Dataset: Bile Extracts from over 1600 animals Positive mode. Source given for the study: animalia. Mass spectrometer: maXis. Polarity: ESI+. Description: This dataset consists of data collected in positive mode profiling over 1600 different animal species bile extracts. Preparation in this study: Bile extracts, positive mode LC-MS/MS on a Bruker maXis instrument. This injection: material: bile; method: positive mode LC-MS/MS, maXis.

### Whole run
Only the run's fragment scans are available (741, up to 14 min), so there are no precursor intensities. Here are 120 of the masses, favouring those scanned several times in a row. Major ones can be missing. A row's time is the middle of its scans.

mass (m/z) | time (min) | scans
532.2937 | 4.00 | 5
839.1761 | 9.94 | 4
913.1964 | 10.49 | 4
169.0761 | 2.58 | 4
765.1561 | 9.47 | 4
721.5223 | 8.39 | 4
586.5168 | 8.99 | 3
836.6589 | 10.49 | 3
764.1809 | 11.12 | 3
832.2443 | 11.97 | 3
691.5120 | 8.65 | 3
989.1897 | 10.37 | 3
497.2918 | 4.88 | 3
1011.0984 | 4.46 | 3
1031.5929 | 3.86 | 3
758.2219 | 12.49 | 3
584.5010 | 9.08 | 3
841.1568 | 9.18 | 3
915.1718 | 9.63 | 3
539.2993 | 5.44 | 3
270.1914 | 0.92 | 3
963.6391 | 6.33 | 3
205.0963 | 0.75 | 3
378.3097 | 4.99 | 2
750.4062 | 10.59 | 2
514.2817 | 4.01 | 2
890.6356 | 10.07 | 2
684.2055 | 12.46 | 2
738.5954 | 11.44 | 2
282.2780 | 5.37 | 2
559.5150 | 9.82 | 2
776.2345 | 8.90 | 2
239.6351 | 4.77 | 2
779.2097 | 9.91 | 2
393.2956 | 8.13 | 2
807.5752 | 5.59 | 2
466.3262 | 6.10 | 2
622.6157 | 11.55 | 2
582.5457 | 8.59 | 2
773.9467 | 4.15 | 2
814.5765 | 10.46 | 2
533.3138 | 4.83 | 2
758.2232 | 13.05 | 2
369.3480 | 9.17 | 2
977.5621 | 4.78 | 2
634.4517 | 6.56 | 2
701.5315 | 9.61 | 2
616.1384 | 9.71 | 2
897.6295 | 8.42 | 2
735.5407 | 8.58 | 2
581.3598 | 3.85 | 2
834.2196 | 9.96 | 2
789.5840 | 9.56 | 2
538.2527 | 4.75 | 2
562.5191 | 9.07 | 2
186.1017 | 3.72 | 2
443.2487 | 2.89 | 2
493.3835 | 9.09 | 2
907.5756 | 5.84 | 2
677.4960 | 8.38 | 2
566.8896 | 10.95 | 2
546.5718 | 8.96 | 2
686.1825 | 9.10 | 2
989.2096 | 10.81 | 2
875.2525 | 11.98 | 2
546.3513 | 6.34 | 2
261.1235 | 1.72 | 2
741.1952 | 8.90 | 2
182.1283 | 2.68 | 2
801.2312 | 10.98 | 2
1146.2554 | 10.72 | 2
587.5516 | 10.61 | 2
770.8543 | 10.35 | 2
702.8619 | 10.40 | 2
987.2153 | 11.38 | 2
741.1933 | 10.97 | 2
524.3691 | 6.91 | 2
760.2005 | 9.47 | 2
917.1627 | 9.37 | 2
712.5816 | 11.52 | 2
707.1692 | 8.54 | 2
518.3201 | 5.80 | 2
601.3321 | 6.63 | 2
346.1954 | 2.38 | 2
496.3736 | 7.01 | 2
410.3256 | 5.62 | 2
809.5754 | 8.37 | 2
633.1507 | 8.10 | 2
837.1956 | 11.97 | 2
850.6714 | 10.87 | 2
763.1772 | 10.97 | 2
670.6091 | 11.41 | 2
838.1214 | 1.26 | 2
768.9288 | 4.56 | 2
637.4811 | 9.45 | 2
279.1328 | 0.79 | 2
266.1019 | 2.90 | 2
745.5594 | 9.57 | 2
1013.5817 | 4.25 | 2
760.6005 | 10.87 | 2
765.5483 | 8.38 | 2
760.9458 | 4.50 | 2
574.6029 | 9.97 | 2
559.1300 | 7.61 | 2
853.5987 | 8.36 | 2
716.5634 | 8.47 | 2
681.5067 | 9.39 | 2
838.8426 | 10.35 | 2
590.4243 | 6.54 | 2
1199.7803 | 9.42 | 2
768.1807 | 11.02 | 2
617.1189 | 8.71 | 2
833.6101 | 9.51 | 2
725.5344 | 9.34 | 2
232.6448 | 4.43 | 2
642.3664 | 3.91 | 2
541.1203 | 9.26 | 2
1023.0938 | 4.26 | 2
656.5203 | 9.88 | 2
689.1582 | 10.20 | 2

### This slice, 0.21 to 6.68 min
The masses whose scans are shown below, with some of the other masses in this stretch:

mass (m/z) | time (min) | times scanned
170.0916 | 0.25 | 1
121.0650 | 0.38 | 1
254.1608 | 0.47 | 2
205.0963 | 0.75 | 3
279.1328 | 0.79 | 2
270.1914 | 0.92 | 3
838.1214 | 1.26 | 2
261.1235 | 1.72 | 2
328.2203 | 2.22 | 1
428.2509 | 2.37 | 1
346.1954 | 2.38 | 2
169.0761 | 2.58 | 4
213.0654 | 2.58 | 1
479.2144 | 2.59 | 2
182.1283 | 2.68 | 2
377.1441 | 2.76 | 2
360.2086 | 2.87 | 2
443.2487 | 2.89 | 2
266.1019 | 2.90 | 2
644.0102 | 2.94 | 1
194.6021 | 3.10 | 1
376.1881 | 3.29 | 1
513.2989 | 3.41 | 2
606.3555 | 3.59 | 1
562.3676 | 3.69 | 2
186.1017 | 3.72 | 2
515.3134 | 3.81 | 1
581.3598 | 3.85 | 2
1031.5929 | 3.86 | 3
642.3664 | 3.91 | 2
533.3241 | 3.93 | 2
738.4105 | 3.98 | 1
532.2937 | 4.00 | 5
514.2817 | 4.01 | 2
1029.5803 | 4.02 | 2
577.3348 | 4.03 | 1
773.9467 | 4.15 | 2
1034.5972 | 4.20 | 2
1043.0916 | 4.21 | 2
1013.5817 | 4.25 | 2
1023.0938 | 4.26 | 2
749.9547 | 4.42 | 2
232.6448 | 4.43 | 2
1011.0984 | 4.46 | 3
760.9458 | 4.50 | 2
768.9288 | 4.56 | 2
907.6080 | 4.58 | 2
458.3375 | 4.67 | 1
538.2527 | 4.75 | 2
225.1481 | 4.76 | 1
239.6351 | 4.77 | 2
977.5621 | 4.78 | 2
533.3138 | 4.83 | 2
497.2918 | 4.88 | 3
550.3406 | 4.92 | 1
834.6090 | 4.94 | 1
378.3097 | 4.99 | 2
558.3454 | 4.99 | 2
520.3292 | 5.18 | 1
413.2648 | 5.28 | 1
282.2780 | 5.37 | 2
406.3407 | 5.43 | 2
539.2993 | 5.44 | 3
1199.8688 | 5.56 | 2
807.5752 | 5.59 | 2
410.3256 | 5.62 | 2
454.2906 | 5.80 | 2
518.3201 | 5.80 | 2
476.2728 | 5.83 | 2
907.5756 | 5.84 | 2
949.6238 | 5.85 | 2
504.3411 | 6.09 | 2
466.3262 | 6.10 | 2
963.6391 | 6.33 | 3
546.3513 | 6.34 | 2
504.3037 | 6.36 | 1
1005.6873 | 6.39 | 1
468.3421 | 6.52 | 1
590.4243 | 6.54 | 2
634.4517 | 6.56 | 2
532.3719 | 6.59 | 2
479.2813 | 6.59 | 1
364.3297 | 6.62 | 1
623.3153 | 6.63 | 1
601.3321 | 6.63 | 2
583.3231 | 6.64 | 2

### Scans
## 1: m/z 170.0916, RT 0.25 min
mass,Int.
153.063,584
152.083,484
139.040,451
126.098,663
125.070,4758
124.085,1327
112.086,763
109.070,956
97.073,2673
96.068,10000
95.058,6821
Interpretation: [M+H]+ of C7H11N3O2, probably 3-methylhistidine, Cn1cncc1CC(N)C(=O)O. Confidence 0.73.
Chance of each structure for C7H11N3O2 [M+H]+:
3-methylhistidine, Cn1cncc1CC(N)C(=O)O (0.73)
1-Methyl-L-histidine, Cn1cnc(CC(N)C(=O)O)c1 (0.05)
other (0.22)
Peak assignments:
95.058: C5H7N2+ (piece *Cc1cncn1C)
112.086: C5H10N3+ (C2H2O2 lost)
124.085: C6H10N3+ (CH2O2 lost)
125.070: C6H9N2O+ (CH3NO lost)
152.083: C7H10N3O+ (H2O lost)

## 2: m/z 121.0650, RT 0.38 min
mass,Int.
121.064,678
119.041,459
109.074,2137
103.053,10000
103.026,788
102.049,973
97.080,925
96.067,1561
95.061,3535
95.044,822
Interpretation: Ion formula probably C8H9O+. Confidence 0.50.
Peak assignments:
103.053: C8H7+ (H2O lost)
121.064: precursor

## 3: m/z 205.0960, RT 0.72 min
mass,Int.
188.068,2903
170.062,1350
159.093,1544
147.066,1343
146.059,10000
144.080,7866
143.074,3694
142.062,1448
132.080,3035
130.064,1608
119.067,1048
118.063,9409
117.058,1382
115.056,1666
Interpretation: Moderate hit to Tryptophan, NC(Cc1c[nH]c2ccccc12)C(=O)O; C11H12N2O2 as [M+H]+. The formula is firmer than the structure.
Peak assignments:
118.063: C8H8N+ (C3H5NO2 lost)
130.064: C9H8N+ (C2H5NO2 lost)
132.080: C9H10N+ (C2H3NO2 lost)
144.080: C10H10N+ (CH3NO2 lost)
146.059: C9H8NO+ (C2H5NO lost)
188.068: C11H10NO2+ (NH3 lost)

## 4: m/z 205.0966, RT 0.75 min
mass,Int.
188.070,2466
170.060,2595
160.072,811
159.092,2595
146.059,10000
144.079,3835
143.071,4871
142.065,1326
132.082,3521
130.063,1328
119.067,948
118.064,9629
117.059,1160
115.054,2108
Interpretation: Tryptophan, C11H12N2O2, [M+H]+, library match (level 2). SMILES NC(Cc1c[nH]c2ccccc12)C(=O)O.
Peak assignments:
115.054: C9H7+ (C2H6N2O2 lost)
118.064: C8H8N+ (piece *c1c[nH]c2ccccc12)
130.063: C9H8N+ indolylmethyl (quinolinium)
132.082: C9H10N+ (piece *Cc1c[nH]c2ccccc12)
142.065: C10H8N+ (CH5NO2 lost)
144.079: C10H10N+ (CH3NO2 lost)
146.059: C9H8NO+ (C2H5NO lost)
159.092: C10H11N2+ tryptophan immonium
170.060: C11H8NO+ (H2O + NH3 lost)
188.070: C11H10NO2+ (NH3 lost)

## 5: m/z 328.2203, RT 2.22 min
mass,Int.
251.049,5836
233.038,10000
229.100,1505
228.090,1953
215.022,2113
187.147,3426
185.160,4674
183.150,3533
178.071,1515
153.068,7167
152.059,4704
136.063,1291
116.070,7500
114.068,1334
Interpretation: Ion formula probably C16H30N3O4+. The call may need more than this one scan.

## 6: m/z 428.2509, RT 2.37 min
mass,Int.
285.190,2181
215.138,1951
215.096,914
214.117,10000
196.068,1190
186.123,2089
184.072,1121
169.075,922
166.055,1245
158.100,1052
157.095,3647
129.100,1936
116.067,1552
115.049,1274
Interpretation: Formula: undetermined. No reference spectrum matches.

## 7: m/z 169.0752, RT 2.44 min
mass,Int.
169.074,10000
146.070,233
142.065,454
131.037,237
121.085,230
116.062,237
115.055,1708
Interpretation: Likely formula C11H8N2 ([M+H]+, ion C11H9N2+). Confidence 0.95.
Chance of each structure for C11H8N2 [M+H]+:
Norharman, c1ccc2c(c1)[nH]c1cnccc12 (0.18)
5-Carboline, c1ccc2c(c1)[nH]c1ccncc12 (0.06)
Carboline, c1ccc2c(c1)[nH]c1ncccc12 (0.04)
other (0.72)
Peak assignments:
115.055: C9H7+ (C2H2N2 lost)
142.065: C10H8N+ (HCN lost)
169.074: precursor

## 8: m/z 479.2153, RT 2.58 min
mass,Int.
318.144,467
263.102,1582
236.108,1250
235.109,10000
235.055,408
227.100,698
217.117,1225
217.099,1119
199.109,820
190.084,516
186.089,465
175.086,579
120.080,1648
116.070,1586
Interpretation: Likely formula C22H30N4O8 ([M+H]+, ion C22H31N4O8+). Confidence 0.92.
Chance of each structure for C22H30N4O8 [M+H]+:
CC(O)C(NC(=O)C(Cc1ccccc1)NC(=O)C(N)CC(=O)O)C(=O)N1CCCC1C(=O)O (in silico) (0.21)
other (0.79)
Peak assignments:
116.070: C5H10NO2+
120.080: C8H10N+
175.086: C10H11N2O+
190.084: C11H12NO2+
217.099: C17H13+
217.117: C9H17N2O4+
236.108: C16H14NO+
263.102: C13H15N2O4+

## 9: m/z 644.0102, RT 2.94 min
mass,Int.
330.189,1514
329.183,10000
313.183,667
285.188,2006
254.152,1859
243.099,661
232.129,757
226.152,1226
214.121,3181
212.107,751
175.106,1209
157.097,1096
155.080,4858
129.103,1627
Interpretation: By mass alone: 129.103 C6H13N2O+. Formula: undetermined. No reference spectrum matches.

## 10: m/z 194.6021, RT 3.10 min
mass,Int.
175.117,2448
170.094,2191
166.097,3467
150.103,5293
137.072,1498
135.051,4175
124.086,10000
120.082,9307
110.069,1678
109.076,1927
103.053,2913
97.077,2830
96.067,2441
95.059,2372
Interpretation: Formula: undetermined. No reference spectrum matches.

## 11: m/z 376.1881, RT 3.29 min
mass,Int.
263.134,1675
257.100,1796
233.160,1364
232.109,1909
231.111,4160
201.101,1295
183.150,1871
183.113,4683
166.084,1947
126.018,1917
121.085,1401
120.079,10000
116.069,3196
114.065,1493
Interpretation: By mass alone: 116.069 C5H10NO2+. Formula candidates: C16H30N3O5S+ 0.09. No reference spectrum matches.

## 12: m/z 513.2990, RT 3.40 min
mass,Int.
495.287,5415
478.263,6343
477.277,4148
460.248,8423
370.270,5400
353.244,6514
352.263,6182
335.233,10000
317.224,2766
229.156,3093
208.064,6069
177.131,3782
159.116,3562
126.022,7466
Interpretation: The ion is C26H45N2O6S+. Confidence 0.96.
Peak assignments:
126.022: C2H8NO3S+
159.116: C12H15+
177.131: C9H21OS+
208.064: C7H14NO4S+
460.248: C26H38NO4S+ (2 H2O + NH3 lost)
477.277: C26H41N2O4S+ (2 H2O lost)
478.263: C26H40NO5S+ (H2O + NH3 lost)
495.287: C26H43N2O5S+ (H2O lost)

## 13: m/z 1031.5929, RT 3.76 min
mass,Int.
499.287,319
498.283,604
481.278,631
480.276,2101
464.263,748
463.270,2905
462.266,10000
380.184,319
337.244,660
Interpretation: The ion is C52H91N2O14S2+. Confidence 1.00.

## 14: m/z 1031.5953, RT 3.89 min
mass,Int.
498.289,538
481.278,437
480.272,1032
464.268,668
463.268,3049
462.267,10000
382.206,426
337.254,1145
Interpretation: The ion is C52H91N2O14S2+. Confidence 1.00.

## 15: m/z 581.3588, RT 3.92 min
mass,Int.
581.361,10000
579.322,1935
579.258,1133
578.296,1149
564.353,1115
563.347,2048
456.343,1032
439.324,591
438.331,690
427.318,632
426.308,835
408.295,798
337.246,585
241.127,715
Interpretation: Ion formula probably C31H53N2O6S+. This ion alone may not settle the call. Confidence 0.52.
Peak assignments:
241.127: C13H21O2S+
337.246: C19H33N2O3+
408.295: C24H42NO2S+
563.347: C31H51N2O5S+ (H2O lost)
581.361: precursor

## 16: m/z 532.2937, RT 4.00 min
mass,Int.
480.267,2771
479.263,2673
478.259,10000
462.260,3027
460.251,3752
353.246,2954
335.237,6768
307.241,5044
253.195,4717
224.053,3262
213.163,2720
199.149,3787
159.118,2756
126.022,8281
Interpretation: Likely formula C26H45NO8S ([M+H]+, ion C26H46NO8S+). Confidence 0.90. Likely class: Steroids and steroid derivatives.
Chance of each structure for C26H45NO8S [M+H]+:
CC(CC(O)C(=O)NCCS(=O)(=O)O)C1CCC2C3C(O)CC4CC(O)CCC4(C)C3CC(O)C12C (0.45)
CC(CC(O)C(=O)NCCS(=O)(=O)O)C1CC(O)C2C3C(O)CC4CC(O)CCC4(C)C3CCC12C (0.07)
other (0.48)
Peak assignments:
126.022: C2H8NO3S+
159.118: C12H15+
213.163: C16H21+
307.241: C23H31+
353.246: C24H33O2+
460.251: C26H38NO4S+
478.259: C26H40NO5S+ (3 H2O lost)

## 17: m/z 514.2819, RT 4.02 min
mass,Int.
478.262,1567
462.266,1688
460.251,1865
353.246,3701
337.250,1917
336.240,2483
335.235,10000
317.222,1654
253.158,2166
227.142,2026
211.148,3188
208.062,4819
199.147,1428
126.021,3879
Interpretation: Elutes with scan 16, and together they fit one molecule, C26H45NO8S, as [M+H]+ there and [M+H-H2O]+ here. That would make the ion C26H44NO7S+.
Peak assignments:
126.021: C2H8NO3S+
199.147: C15H19+
208.062: C7H14NO4S+
211.148: C16H19+
227.142: C16H19O+
317.222: C24H29+
335.235: C24H31O+
337.250: C24H33O+
460.251: C26H38NO4S+ (3 H2O lost)
478.262: C26H40NO5S+ (2 H2O lost)

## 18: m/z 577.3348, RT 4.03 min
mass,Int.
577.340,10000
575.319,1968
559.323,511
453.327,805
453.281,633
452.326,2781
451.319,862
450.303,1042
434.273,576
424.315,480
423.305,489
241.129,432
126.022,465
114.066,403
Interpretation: Neutral losses: H2O to 559.323. Formula candidates: C33H45N4O5+ 0.09. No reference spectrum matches.

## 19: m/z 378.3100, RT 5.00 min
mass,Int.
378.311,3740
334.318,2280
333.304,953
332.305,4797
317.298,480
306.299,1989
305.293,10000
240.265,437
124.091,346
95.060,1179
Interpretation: Likely formula C22H39N3O2 ([M+H]+, ion C22H40N3O2+). Confidence 0.97.
Chance of each structure for C22H39N3O2 [M+H]+:
CCCCCCCCCCCCCCCC1NC(C(=O)O)Cc2[nH]cnc21 (in silico) (0.19)
other (0.81)
Peak assignments:
95.060: C5H7N2+
305.293: C20H37N2+ (C2H3NO2 lost)
317.298: C21H37N2+ (CH3NO2 lost)
332.305: C21H38N3+ (CH2O2 lost)
334.318: C21H40N3+ (CO2 lost)
378.311: precursor

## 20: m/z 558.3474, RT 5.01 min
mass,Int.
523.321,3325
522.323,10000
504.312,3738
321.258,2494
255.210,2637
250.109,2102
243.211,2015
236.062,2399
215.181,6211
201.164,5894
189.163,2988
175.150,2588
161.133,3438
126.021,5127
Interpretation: Likely formula C29H51NO7S ([M+H]+, ion C29H52NO7S+). Confidence 0.96.
Chance of each structure for C29H51NO7S [M+H]+:
CC(CCC(O)C(C)C(=O)NCCS(=O)(=O)O)C1CCC2C3C(O)CC4CC(O)CCC4(C)C3CCC12C (in silico) (0.07)
CC(CC(O)C(=O)NCCS(=O)(=O)O)C1CCC2C3C(CCC12C)C1(C)CCC(O)CC1CC3(O)C(C)C (in silico) (0.03)
other (0.90)
Peak assignments:
126.021: C2H8NO3S+
161.133: C12H17+
175.150: C10H23S+
189.163: C14H21+
201.164: C15H21+
255.210: C19H27+
321.258: C21H37S+
504.312: C29H46NO4S+ (3 H2O lost)
522.323: C29H48NO5S+ (2 H2O lost)

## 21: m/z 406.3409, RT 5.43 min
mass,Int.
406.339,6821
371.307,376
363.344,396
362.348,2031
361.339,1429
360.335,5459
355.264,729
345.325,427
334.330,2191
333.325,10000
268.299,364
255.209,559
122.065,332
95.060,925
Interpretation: Likely formula C24H43N3O2 ([M+H]+, ion C24H44N3O2+). Confidence 0.97. Likely class: Carboxylic acids and derivatives.
Peak assignments:
95.060: C5H7N2+
333.325: C22H41N2+ (C2H3NO2 lost)
345.325: C23H41N2+ (CH3NO2 lost)
360.335: C23H42N3+ (CH2O2 lost)
362.348: C23H44N3+ (CO2 lost)
406.339: precursor

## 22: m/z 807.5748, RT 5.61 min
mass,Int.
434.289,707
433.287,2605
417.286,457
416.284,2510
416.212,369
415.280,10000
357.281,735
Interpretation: The ion is C48H80NaO8+. Confidence 0.97.
Peak assignments:
357.281: C24H37O2+

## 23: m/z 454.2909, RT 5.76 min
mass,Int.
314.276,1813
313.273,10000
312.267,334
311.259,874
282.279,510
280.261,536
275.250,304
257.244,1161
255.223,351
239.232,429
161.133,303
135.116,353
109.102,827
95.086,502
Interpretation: Fragments are those of a lysophosphatidylethanolamine. Mass fits LPE 16:0, C21H44NO7P, as [M+H]+.
Peak assignments:
95.086: C7H11+
109.102: C8H13+
257.244: C16H33O2+
280.261: C18H34NO+
282.279: C18H36NO+
311.259: C19H35O3+
313.273: C19H37O3+

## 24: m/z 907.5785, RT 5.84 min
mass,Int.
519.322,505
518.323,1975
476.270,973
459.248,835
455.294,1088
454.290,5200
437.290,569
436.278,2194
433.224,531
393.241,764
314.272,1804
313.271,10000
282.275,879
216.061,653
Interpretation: Comes out with scan 23, and together they fit one molecule, C21H44NO7P, as [M+H]+ there and [2M+H]+ here. So this ion is probably C42H89N2O14P2+.
Peak assignments:
216.061: C5H15NO6P+
282.275: C18H36NO+
313.271: C19H37O3+

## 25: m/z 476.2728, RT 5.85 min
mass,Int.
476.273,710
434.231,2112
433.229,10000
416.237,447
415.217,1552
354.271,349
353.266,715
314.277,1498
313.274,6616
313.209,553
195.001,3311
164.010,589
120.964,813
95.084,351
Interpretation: Elutes with scan 23, and the two masses fit one molecule, C21H44NO7P, as [M+H]+ there and [M+Na]+ here. Level 3: C21H44NO7P | [M+Na]+ | LPE 16:0 or isomer.
Peak assignments:
313.274: C19H37O3+
353.266: C19H38NaO4+
415.217: C19H37NaO6P+ (C2H7NO lost)
433.229: C19H39NaO7P+ (C2H5N lost)
476.273: precursor

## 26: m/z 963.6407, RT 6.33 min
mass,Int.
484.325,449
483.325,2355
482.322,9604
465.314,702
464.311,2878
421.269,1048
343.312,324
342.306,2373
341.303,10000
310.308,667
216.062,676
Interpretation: The ion is C46H97N2O14P2+. Confidence 0.95.
Peak assignments:
216.062: C5H15NO6P+
310.308: C20H40NO+
341.303: C21H41O3+

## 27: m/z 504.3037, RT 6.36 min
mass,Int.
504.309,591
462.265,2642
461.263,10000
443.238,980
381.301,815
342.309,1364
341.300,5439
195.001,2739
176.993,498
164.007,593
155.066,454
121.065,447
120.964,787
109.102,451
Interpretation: Probably LPE 18:0, C23H48NO7P, as [M+Na]+. Confidence 0.88.
Peak assignments:
109.102: C8H13+
121.065: C8H9O+
155.066: C6H12NaO3+
164.007: C2H8NNaO4P+
195.001: C3H9NaO6P+
461.263: C21H43NaO7P+ (C2H5N lost)
504.309: precursor

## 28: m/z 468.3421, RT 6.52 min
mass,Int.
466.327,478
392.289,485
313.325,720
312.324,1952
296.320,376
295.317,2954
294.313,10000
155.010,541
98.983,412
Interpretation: Probably LPE O-18:0, C23H50NO6P, as [M+H]+. Confidence 0.89.
Peak assignments:
98.983: H4O4P+
155.010: C3H8O5P+
294.313: C20H40N+
312.324: C20H42NO+
392.289: C20H43NO4P+ (C3H8O2 lost)

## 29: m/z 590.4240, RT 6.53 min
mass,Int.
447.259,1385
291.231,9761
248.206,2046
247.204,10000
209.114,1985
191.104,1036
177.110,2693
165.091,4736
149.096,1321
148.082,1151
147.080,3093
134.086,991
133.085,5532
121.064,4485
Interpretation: Tentatively CCCCCCCCCc1ccc(OCCOCCOCCOCCOCCOCCOCCOCCO)cc1 (C31H56O9, [M+NH4]+). This scan alone may not settle the call. Confidence 0.57.
Chance of each structure for C31H56O9 [M+NH4]+:
CCCCCCCCCc1ccc(OCCOCCOCCOCCOCCOCCOCCOCCO)cc1 (0.57)
other (0.43)
Peak assignments:
121.064: C8H9O+
147.080: C10H11O+
149.096: C10H13O+
165.091: C10H13O2+
191.104: C12H15O2+
247.204: C17H27O+
291.231: C19H31O2+
447.259: C22H39O9+

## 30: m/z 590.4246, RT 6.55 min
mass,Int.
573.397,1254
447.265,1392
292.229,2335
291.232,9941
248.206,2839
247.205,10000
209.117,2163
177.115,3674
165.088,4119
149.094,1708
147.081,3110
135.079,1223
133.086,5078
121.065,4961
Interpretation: The ion is C31H60NO9+. Confidence 1.00.
Peak assignments:
121.065: C8H9O+
135.079: C9H11O+
147.081: C10H11O+
209.117: C12H17O3+
247.205: C17H27O+
291.232: C19H31O2+
573.397: C31H57O9+ (NH3 lost)

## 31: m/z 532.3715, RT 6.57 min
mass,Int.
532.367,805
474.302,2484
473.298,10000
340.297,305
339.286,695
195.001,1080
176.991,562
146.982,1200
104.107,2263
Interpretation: Tentatively the lipid LPC O-18:0 (C26H56NO6P, [M+Na]+). Confidence 0.55.
Peak assignments:
104.107: C5H14NO+
146.982: C2H5NaO4P+
176.991: C3H7NaO5P+
195.001: C3H9NaO6P+
473.298: C23H47NaO6P+ (C3H9N lost)
532.367: precursor

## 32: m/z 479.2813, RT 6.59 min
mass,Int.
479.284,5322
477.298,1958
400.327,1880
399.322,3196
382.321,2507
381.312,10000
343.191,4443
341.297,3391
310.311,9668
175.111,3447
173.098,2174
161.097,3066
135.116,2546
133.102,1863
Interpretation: Ion formula probably C27H43O5S+. Confidence 0.69.
Chance of each structure for C27H42O5S [M+H]+:
CC(CCCC(C)C1CCC2C3C=CC4=CC(=O)CCC4(C)C3CCC12C)COS(=O)(=O)O (in silico) (0.11)
other (0.89)
Peak assignments:
135.116: C10H15+
161.097: C11H13O+
173.098: C9H17OS+
175.111: C12H15O+
381.312: C27H41O+ (H2O4S lost)
399.322: C27H43O2+ (SO3 lost)
479.284: precursor

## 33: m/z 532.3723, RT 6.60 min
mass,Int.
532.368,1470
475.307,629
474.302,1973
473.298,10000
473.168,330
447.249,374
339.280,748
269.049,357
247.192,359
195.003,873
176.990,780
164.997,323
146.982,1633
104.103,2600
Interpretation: C26H56NO6P, [M+Na]+: LPC O-18:0 or an isomer (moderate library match).
Peak assignments:
146.982: C2H5NaO4P+
473.298: C23H47NaO6P+ (C3H9N lost)
532.368: precursor

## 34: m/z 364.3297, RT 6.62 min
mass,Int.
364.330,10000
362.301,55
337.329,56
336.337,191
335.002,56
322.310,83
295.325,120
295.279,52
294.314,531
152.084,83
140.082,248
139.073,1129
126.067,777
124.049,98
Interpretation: Neutral losses: CO to 336.337. Formula candidates: C22H42N3O+ 0.57. The first would be C22H41N3O as [M+H]+. Under C22H42N3O+: peaks explained: 336.337 C21H42N3+, 322.310 C21H40NO+, 294.314 C20H40N+, 140.082 C6H10N3O+, 126.067 C5H8N3O+, 124.049 C5H6N3O+. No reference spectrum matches.

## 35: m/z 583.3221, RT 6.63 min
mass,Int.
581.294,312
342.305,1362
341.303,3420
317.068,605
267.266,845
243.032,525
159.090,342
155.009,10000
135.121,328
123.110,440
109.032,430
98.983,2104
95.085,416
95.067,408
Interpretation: Probably LPI 18:0, C27H53O12P, as [M+H-H2O]+. Confidence 0.74.
Peak assignments:
95.085: C7H11+
98.983: H4O4P+
155.009: C3H8O5P+
267.266: C18H35O+
341.303: C21H41O3+

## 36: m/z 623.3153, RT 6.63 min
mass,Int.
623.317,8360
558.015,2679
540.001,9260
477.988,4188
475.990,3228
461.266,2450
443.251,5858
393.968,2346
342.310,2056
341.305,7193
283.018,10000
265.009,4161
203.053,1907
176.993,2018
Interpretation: Tentatively the lipid LPI 18:0 (C27H53O12P, [M+Na]+). Confidence 0.59.
Peak assignments:
341.305: C21H41O3+
443.251: C21H41NaO6P+
623.317: precursor

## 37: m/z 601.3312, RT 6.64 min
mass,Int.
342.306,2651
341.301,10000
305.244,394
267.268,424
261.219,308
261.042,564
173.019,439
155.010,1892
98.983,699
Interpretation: Appears at about the same time as scan 35, and the two masses fit one molecule, C27H53O12P, as [M+H-H2O]+ there and [M+H]+ here. Probably LPI 18:0, C27H53O12P, as [M+H]+. Confidence 0.80.
Peak assignments:
98.983: H4O4P+
155.010: C3H8O5P+
173.019: C3H10O6P+
267.268: C18H35O+
341.301: C21H41O3+

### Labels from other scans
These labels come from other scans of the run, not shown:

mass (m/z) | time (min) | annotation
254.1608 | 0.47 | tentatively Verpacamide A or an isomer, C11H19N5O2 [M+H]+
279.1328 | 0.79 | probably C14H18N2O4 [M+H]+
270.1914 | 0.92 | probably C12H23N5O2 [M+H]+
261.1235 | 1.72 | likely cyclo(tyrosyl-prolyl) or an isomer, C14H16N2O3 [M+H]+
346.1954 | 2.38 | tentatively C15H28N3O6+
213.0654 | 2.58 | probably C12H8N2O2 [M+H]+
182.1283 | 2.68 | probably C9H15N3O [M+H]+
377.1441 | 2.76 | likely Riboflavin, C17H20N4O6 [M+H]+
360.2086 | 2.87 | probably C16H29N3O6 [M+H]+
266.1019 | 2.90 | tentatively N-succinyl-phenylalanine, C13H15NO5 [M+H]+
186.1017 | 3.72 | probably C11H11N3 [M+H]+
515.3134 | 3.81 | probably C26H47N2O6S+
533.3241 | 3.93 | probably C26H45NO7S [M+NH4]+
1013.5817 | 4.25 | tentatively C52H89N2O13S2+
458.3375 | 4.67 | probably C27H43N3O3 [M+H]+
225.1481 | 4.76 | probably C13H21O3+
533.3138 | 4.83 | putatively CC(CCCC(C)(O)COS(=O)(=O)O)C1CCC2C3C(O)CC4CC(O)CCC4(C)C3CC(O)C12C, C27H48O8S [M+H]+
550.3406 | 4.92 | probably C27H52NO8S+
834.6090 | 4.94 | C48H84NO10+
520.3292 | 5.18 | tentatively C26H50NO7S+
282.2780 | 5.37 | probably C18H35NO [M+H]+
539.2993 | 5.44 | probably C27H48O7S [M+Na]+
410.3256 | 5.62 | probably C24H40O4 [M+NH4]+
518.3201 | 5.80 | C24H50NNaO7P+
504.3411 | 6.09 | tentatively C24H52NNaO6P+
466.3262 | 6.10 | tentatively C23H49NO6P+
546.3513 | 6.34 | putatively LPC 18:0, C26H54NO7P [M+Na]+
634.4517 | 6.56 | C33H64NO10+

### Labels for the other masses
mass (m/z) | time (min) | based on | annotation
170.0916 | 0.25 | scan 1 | likely 3-methylhistidine, C7H11N3O2 [M+H]+
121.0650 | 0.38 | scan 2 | tentatively C8H9O+
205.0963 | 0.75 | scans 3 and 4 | putatively Tryptophan, C11H12N2O2 [M+H]+
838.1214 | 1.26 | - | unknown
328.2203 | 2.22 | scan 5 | tentatively C16H30N3O4+
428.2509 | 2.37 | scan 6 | unknown
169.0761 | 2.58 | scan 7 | probably C11H8N2 [M+H]+
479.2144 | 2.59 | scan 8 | probably C22H30N4O8 [M+H]+
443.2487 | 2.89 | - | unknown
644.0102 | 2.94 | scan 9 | unknown
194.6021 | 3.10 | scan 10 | unknown
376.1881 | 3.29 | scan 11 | unknown
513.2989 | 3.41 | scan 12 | C26H45N2O6S+
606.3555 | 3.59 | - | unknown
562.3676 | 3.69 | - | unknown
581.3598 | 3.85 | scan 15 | tentatively C31H53N2O6S+
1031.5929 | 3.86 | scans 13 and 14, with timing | probably [2M+H]+ of the molecule that gives 533.3241 (C26H45NO7S)
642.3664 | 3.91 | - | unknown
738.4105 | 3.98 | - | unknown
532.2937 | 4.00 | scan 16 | probably C26H45NO8S [M+H]+
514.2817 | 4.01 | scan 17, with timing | probably [M+H-H2O]+ of the molecule that gives 532.2937 (C26H45NO8S)
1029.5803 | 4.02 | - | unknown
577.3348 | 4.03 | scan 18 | unknown
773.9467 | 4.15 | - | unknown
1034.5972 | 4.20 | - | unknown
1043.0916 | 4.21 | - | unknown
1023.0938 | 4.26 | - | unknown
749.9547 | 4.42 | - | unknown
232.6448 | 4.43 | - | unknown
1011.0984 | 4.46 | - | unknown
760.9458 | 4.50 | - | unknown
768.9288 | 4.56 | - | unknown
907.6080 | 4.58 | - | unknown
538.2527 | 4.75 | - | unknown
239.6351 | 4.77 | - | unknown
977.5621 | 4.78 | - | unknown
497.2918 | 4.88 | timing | probably [M+H-2H2O]+ of the molecule that gives 533.3138 (C27H48O8S)
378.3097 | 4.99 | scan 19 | probably C22H39N3O2 [M+H]+
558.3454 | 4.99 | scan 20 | probably C29H51NO7S [M+H]+
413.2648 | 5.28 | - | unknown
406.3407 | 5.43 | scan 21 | probably C24H43N3O2 [M+H]+
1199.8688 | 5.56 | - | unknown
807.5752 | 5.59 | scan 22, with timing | probably [2M+Na]+ of the molecule that gives 410.3256 (C24H40O4)
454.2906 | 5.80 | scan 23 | LPE 16:0, C21H44NO7P [M+H]+
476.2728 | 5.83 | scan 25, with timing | probably [M+Na]+ of the molecule that gives 454.2906 (LPE 16:0)
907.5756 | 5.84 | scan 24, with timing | probably [2M+H]+ of the molecule that gives 454.2906 (LPE 16:0)
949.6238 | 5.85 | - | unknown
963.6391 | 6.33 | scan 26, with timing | probably [2M+H]+ of the molecule that gives 504.3037 (likely LPE 18:0)
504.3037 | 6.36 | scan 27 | likely LPE 18:0, C23H48NO7P [M+Na]+
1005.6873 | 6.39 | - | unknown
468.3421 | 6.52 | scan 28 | likely LPE O-18:0, C23H50NO6P [M+H]+
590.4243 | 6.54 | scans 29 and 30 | tentatively CCCCCCCCCc1ccc(OCCOCCOCCOCCOCCOCCOCCOCCO)cc1, C31H56O9 [M+NH4]+, usually a lab contaminant
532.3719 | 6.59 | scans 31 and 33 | tentatively LPC O-18:0, C26H56NO6P [M+Na]+
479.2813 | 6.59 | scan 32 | tentatively C27H43O5S+
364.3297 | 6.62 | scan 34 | unknown
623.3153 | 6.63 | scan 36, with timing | probably [M+Na]+ of the molecule that gives 601.3321 (likely LPI 18:0)
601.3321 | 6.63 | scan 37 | likely LPI 18:0, C27H53O12P [M+H]+
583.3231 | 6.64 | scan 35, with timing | probably [M+H-H2O]+ of the molecule that gives 601.3321 (likely LPI 18:0)

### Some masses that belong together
- At 3.93 min, 2 masses probably come from one molecule, C26H45NO7S: 533.3241 [M+NH4]+ and 1031.5929 [2M+H]+.
- At 4.00 min, 2 masses probably come from one molecule, C26H45NO8S: 532.2937 [M+H]+ and 514.2817 [M+H-H2O]+.
- At 4.83 min, 2 masses probably come from one molecule, putatively CC(CCCC(C)(O)COS(=O)(=O)O)C1CCC2C3C(O)CC4CC(O)CCC4(C)C3CC(O)C12C (C27H48O8S): 533.3138 [M+H]+ and 497.2918 [M+H-2H2O]+.
- At 5.62 min, 2 masses probably come from one molecule, C24H40O4: 410.3256 [M+NH4]+ and 807.5752 [2M+Na]+.
- At 5.80 min, 3 masses probably come from one molecule, LPE 16:0 (C21H44NO7P): 454.2906 [M+H]+, 476.2728 [M+Na]+ and 907.5756 [2M+H]+.
- At 6.36 min, 2 masses probably come from one molecule, likely LPE 18:0 (C23H48NO7P): 504.3037 [M+Na]+ and 963.6391 [2M+H]+.
- At 6.63 min, 3 masses probably come from one molecule, likely LPI 18:0 (C27H53O12P): 601.3321 [M+H]+, 623.3153 [M+Na]+ and 583.3231 [M+H-H2O]+.